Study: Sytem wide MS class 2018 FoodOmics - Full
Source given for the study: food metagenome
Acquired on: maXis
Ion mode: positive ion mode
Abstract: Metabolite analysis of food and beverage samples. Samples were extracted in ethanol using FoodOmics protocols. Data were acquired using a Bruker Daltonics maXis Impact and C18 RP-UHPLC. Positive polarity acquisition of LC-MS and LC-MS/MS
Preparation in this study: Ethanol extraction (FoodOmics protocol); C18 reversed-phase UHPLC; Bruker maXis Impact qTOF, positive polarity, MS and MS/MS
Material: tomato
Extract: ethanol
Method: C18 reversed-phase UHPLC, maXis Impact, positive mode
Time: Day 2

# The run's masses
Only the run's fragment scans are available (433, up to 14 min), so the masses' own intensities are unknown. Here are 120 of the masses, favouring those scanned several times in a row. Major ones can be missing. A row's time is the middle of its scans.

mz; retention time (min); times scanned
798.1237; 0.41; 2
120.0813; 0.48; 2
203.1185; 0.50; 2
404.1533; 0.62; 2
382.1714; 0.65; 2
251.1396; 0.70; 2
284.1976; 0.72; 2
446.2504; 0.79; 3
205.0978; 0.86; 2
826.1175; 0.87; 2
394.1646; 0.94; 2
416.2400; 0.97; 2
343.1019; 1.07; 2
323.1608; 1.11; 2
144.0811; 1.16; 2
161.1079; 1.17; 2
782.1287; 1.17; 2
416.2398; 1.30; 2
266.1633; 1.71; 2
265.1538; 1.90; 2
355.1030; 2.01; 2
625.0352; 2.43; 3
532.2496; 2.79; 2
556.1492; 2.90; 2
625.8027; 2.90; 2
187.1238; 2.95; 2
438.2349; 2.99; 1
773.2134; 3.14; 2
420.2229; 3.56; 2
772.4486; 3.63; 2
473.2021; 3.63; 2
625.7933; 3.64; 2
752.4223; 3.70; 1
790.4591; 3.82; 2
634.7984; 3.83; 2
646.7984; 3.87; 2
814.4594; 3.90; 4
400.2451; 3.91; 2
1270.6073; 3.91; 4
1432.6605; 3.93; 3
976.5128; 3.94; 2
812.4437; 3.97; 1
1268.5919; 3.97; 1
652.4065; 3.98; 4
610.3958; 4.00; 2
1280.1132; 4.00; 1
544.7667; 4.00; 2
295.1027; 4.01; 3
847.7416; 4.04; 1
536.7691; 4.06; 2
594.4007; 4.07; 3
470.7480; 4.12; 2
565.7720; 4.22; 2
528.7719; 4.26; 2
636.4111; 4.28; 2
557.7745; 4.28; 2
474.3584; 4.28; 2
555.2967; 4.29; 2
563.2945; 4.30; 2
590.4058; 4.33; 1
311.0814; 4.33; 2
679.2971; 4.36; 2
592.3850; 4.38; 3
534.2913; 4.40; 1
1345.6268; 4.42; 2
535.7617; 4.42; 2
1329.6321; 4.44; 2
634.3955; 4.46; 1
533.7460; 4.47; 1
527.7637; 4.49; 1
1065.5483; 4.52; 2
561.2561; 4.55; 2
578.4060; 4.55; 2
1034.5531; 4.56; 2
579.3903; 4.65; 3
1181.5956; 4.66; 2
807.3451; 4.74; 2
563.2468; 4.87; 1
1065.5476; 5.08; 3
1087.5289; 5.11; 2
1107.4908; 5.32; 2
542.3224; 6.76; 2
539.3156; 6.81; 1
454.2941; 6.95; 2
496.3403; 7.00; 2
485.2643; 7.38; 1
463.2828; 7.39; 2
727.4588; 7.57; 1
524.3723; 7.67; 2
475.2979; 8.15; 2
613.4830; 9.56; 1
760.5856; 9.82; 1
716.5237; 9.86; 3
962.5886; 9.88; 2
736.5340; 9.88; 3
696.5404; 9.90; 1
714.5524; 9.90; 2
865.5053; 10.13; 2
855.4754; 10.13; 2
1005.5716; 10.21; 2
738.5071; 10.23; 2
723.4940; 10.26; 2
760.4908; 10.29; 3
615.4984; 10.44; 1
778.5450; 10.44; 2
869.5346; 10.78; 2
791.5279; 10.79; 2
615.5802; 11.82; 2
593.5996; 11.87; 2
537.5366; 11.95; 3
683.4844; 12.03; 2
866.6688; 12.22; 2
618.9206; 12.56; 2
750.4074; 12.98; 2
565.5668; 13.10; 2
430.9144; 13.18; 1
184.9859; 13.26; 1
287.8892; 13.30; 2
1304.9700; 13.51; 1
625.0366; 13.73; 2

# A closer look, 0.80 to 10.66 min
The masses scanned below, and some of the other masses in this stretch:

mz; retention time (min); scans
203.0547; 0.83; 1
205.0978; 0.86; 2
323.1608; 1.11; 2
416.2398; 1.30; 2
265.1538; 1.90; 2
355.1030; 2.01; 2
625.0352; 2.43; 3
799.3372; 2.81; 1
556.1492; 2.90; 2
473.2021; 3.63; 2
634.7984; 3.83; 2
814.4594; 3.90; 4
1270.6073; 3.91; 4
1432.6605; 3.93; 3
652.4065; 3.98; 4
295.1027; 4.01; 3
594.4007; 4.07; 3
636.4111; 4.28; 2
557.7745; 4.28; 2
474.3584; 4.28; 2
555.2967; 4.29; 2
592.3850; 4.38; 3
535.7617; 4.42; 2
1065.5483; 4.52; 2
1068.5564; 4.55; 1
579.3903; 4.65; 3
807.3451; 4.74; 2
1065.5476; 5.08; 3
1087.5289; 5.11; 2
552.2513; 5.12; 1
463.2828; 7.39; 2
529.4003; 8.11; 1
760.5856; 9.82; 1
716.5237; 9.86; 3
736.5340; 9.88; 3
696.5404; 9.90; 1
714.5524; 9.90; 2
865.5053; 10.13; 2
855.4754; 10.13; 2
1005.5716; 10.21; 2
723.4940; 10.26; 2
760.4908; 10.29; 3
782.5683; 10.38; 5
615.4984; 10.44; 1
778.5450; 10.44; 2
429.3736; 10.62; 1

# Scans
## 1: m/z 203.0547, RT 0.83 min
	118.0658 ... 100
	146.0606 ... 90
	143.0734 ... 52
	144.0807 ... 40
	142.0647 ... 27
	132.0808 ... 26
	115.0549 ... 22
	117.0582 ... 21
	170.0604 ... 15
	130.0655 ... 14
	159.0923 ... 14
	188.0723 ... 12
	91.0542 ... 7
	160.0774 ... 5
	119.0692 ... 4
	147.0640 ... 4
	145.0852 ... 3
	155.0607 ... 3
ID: Ion formula probably C8H11O6+. May be an in-source fragment. Much of the strong signal is not assigned to this ion.

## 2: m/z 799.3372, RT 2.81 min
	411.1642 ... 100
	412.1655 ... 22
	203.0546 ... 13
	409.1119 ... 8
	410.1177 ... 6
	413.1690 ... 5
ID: Ion formula probably C36H56NaO18+. Another ion of the same compound would help confirm this. Confidence 0.59.
Peak assignments: m/z 409.1119 C17H22NaO10+; m/z 411.1642 C18H28NaO9+

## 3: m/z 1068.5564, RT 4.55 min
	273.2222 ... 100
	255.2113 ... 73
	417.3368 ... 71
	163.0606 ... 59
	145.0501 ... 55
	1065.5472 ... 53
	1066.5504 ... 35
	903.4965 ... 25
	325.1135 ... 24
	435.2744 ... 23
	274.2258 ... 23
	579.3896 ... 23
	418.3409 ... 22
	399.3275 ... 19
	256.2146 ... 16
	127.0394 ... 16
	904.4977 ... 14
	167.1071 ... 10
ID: Tentatively Gitonin, CC1CCC2(OC1)OC1CC3C4CCC5CC(OC6OC(CO)C(OC7OC(CO)C(O)C(OC8OCC(O)C(O)C8O)C7OC7OC(CO)C(O)C(O)C7O)C(O)C6O)C(O)CC5(C)C4CCC3(C)C1C2C or a related isomer (C50H82O23, [M+NH4]+). Confidence 0.51.
Peak assignments: m/z 127.0394 C6H7O3+; m/z 145.0501 C6H9O4+; m/z 163.0606 C6H11O5+; m/z 167.1071 C10H15O2+; m/z 255.2113 C19H27+; m/z 273.2222 C19H29O+; m/z 325.1135 C12H21O10+; m/z 399.3275 C27H43O2+; m/z 417.3368 C27H45O3+; m/z 435.2744 C25H39O6+; m/z 903.4965 C45H75O18+; m/z 904.4977 C37H78NO23+

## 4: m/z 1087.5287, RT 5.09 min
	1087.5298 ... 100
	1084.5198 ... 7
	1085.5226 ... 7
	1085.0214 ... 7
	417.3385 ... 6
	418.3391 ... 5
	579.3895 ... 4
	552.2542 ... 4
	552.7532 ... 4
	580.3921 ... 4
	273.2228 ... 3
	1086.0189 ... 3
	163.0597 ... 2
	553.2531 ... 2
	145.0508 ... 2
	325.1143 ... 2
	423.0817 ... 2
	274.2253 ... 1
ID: Composition C51H84NaO23+; not identified further. Another ion of the same compound would help confirm this.

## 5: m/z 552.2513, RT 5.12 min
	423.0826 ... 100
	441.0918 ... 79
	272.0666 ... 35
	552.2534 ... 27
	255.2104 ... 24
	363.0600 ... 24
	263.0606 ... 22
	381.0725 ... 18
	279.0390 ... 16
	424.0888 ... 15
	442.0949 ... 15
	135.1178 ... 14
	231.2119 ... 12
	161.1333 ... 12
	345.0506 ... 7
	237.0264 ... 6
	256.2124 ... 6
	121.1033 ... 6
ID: Low-mass fragments fit 161.1333 C12H17+, 135.1178 C10H15+. Formula: undetermined. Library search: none.

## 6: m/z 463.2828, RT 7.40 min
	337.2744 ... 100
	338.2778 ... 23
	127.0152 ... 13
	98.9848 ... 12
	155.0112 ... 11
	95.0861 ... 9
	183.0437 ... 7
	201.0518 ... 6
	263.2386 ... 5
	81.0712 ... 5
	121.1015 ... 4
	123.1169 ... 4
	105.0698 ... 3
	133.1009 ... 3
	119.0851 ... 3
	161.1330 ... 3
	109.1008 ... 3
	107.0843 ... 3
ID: Tentatively CCCCCC=CCC=CCCCCCCCC(=O)OCC(O)COP(=O)(O)OCC or a related isomer (C23H43O7P, [M+H]+). Confidence 0.53. Class: Glycerophospholipids.
Peak assignments: m/z 95.0861 C7H11+; m/z 98.9848 H4O4P+; m/z 121.1015 C9H13+; m/z 127.0152 C2H8O4P+; m/z 155.0112 C3H8O5P+; m/z 183.0437 C12H7O2+; m/z 263.2386 C18H31O+; m/z 337.2744 C21H37O3+
Possible structures for C23H43O7P [M+H]+ (probability): CCCCCC=CCC=CCCCCCCCC(=O)OCC(O)COP(=O)(O)OCC: 41%; CCCCCC=CCC=CCCCCCCCC(=O)OC(CO)COP(=O)(O)OCC (in silico): 5%; other: 54%

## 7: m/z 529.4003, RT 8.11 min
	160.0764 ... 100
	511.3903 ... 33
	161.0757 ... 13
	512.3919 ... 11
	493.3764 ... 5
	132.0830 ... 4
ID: Ion formula probably C32H53N2O4+. Confidence 0.87.
Peak assignments: m/z 160.0764 C10H10NO+; m/z 511.3903 C32H51N2O3+

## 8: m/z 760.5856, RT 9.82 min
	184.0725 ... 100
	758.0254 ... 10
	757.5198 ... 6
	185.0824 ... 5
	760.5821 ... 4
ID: Composition C42H83NO8P+; not identified further.

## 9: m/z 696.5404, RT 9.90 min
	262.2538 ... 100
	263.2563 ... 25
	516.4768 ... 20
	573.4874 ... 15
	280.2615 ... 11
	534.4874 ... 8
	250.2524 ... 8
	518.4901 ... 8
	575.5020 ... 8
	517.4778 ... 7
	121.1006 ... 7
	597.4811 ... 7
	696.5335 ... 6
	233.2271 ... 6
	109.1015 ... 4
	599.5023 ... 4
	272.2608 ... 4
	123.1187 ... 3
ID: Ion C40H74NO8+, likely [M+H]+ of C40H73NO8; structure open. Confidence 0.81. Class: Sphingolipids. This scan alone may not settle the call.
Peak assignments: m/z 109.1015 C8H13+; m/z 121.1006 C9H13+; m/z 233.2271 C17H29+; m/z 262.2538 C18H32N+; m/z 534.4874 C34H64NO3+; m/z 573.4874 C37H65O4+

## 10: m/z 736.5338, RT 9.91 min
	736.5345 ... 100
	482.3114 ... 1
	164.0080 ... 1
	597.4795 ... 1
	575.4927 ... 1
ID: Ion formula probably C40H75NNaO9+. This scan alone may not settle the call. Confidence 0.82.
Peak assignments: m/z 164.0080 C6H5NaO4+•; m/z 597.4795 C38H63NO4+•; m/z 736.5345 C40H75NNaO9+ (precursor)

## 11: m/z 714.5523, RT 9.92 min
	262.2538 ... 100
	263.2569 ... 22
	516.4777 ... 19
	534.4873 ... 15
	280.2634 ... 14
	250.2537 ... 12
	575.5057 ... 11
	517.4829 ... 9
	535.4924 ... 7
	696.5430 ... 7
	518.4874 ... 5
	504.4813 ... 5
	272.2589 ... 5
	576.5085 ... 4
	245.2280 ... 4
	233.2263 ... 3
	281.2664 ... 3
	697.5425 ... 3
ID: A weak lead: HexCer 34:2;O3, C40H75NO9, [M+H]+. Confidence 0.53.
Peak assignments: m/z 250.2537 C17H32N+; m/z 262.2538 C18H32N+; m/z 272.2589 C16H34NO2+; m/z 280.2634 C18H34NO+; m/z 504.4813 C33H62NO2+; m/z 516.4777 C34H62NO2+; m/z 575.5057 C37H67O4+; m/z 696.5430 C40H74NO8+

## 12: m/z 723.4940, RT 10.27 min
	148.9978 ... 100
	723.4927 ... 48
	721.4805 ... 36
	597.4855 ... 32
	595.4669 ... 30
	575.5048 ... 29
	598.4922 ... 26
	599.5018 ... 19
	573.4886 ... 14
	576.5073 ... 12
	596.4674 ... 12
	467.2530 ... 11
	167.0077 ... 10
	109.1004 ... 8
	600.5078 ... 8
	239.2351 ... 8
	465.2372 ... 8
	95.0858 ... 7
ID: Tentatively 1-palmitoyl-2-linoleoyl-glycero-3-phosphoethanol, CCCCCC=CCC=CCCCCCCCC(=O)OC(COC(=O)CCCCCCCCCCCCCCC)COP(=O)(O)OCC or a related isomer (C39H73O8P, [M+Na]+). Confidence 0.57.
Peak assignments: m/z 95.0858 C7H11+; m/z 148.9978 C2H7NaO4P+; m/z 167.0077 C2H9NaO5P+; m/z 465.2372 C23H39NaO6P+; m/z 467.2530 C23H41NaO6P+; m/z 599.5018 C37H68NaO4+; m/z 723.4927 C39H73NaO8P+ (precursor)

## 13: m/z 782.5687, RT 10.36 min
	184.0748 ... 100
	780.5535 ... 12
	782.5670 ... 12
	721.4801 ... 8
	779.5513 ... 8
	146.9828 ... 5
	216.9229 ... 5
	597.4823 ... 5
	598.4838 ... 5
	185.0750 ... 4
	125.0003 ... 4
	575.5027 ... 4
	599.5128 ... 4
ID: Ion formula probably C44H81NO8P+. Confidence 0.70. Class: Glycerophospholipids.
Peak assignments: m/z 125.0003 C2H6O4P+; m/z 184.0748 C5H15NO4P+; m/z 782.5670 C44H81NO8P+ (precursor)

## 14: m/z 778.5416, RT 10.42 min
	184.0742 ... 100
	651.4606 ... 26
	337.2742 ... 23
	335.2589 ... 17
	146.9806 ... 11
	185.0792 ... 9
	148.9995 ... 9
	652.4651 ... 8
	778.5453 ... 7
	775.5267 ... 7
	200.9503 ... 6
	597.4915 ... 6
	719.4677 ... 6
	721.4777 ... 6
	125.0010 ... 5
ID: Ion C44H77NO8P+, likely [M+H]+ of C44H76NO8P; structure open. Confidence 0.88. Class: Glycerophospholipids.
Peak assignments: m/z 125.0010 C2H6O4P+; m/z 148.9995 C4H6O4P+; m/z 184.0742 C5H15NO4P+; m/z 335.2589 C21H35O3+; m/z 337.2742 C21H37O3+; m/z 597.4915 C39H65O4+; m/z 719.4677 C41H68O8P+; m/z 778.5453 C44H77NO8P+ (precursor)

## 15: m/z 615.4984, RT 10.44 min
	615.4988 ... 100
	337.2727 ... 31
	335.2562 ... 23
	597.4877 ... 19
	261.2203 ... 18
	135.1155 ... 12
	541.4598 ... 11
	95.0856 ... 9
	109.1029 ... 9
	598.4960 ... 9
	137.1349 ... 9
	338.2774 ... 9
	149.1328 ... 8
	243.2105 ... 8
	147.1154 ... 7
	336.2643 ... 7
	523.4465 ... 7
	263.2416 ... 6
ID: Composition C39H67O5+; not identified further. This scan alone may not settle the call.

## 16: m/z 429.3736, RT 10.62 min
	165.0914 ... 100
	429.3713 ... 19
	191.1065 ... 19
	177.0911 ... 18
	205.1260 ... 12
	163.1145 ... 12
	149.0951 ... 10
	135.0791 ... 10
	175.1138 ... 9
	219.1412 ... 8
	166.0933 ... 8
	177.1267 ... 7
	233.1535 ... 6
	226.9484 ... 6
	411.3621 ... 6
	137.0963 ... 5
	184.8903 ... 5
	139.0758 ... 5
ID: Composition C29H49O2+; not identified further. Confidence 0.94. Class: Prenol lipids. This scan alone may not settle the call.
Peak assignments: m/z 137.0963 C9H13O+; m/z 139.0758 C8H11O2+; m/z 165.0914 C10H13O2+; m/z 177.0911 C11H13O2+; m/z 191.1065 C12H15O2+; m/z 233.1535 C15H21O2+; m/z 411.3621 C29H47O+; m/z 429.3713 C29H49O2+ (precursor)

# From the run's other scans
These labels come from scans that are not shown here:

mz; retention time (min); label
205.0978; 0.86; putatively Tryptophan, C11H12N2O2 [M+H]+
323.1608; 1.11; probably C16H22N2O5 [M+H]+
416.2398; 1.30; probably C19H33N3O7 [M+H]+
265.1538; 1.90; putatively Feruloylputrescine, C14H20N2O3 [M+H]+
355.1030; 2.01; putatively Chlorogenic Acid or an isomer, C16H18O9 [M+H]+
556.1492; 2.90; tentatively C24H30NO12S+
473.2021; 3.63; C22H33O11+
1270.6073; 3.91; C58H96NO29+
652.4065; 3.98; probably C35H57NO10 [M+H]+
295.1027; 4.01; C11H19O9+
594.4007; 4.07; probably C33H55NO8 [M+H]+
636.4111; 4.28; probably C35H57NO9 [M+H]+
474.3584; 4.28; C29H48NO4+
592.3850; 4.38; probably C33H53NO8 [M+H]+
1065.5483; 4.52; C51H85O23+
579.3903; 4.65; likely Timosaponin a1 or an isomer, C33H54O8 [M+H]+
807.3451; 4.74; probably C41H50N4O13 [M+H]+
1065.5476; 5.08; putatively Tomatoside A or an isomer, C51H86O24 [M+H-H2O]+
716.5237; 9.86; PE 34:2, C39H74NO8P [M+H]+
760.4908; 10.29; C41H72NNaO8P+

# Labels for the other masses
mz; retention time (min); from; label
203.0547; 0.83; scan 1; tentatively C8H11O6+ (the spectrum may be mixed)
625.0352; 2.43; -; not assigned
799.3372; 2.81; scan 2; tentatively C36H56NaO18+
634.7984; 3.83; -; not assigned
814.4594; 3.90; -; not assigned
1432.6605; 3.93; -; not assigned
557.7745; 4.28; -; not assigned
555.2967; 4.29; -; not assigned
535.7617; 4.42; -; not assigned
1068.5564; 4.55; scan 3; tentatively Gitonin or an isomer, C50H82O23 [M+NH4]+
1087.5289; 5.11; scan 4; probably C51H84NaO23+
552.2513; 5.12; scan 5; not assigned
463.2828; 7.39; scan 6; tentatively CCCCCC=CCC=CCCCCCCCC(=O)OCC(O)COP(=O)(O)OCC or an isomer, C23H43O7P [M+H]+
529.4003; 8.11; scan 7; tentatively C32H53N2O4+
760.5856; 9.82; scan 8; probably C42H83NO8P+
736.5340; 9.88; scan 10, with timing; probably [M+Na]+ of the molecule that gives 714.5524 (tentatively HexCer 34:2;O3)
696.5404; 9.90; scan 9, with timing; probably [M+H-H2O]+ of the molecule that gives 714.5524 (tentatively HexCer 34:2;O3)
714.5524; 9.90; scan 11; tentatively HexCer 34:2;O3, C40H75NO9 [M+H]+
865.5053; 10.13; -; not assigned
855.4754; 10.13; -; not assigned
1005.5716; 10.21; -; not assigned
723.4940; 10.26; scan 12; tentatively 1-palmitoyl-2-linoleoyl-glycero-3-phosphoethanol or an isomer, C39H73O8P [M+Na]+
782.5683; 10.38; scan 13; tentatively C44H81NO8P+
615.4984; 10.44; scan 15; probably C39H67O5+
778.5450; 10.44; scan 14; probably C44H76NO8P [M+H]+
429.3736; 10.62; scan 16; probably C29H49O2+

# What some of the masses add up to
- At 9.90 min, 3 masses probably come from one molecule, tentatively HexCer 34:2;O3 (C40H75NO9): 714.5524 [M+H]+, 736.5340 [M+Na]+ and 696.5404 [M+H-H2O]+.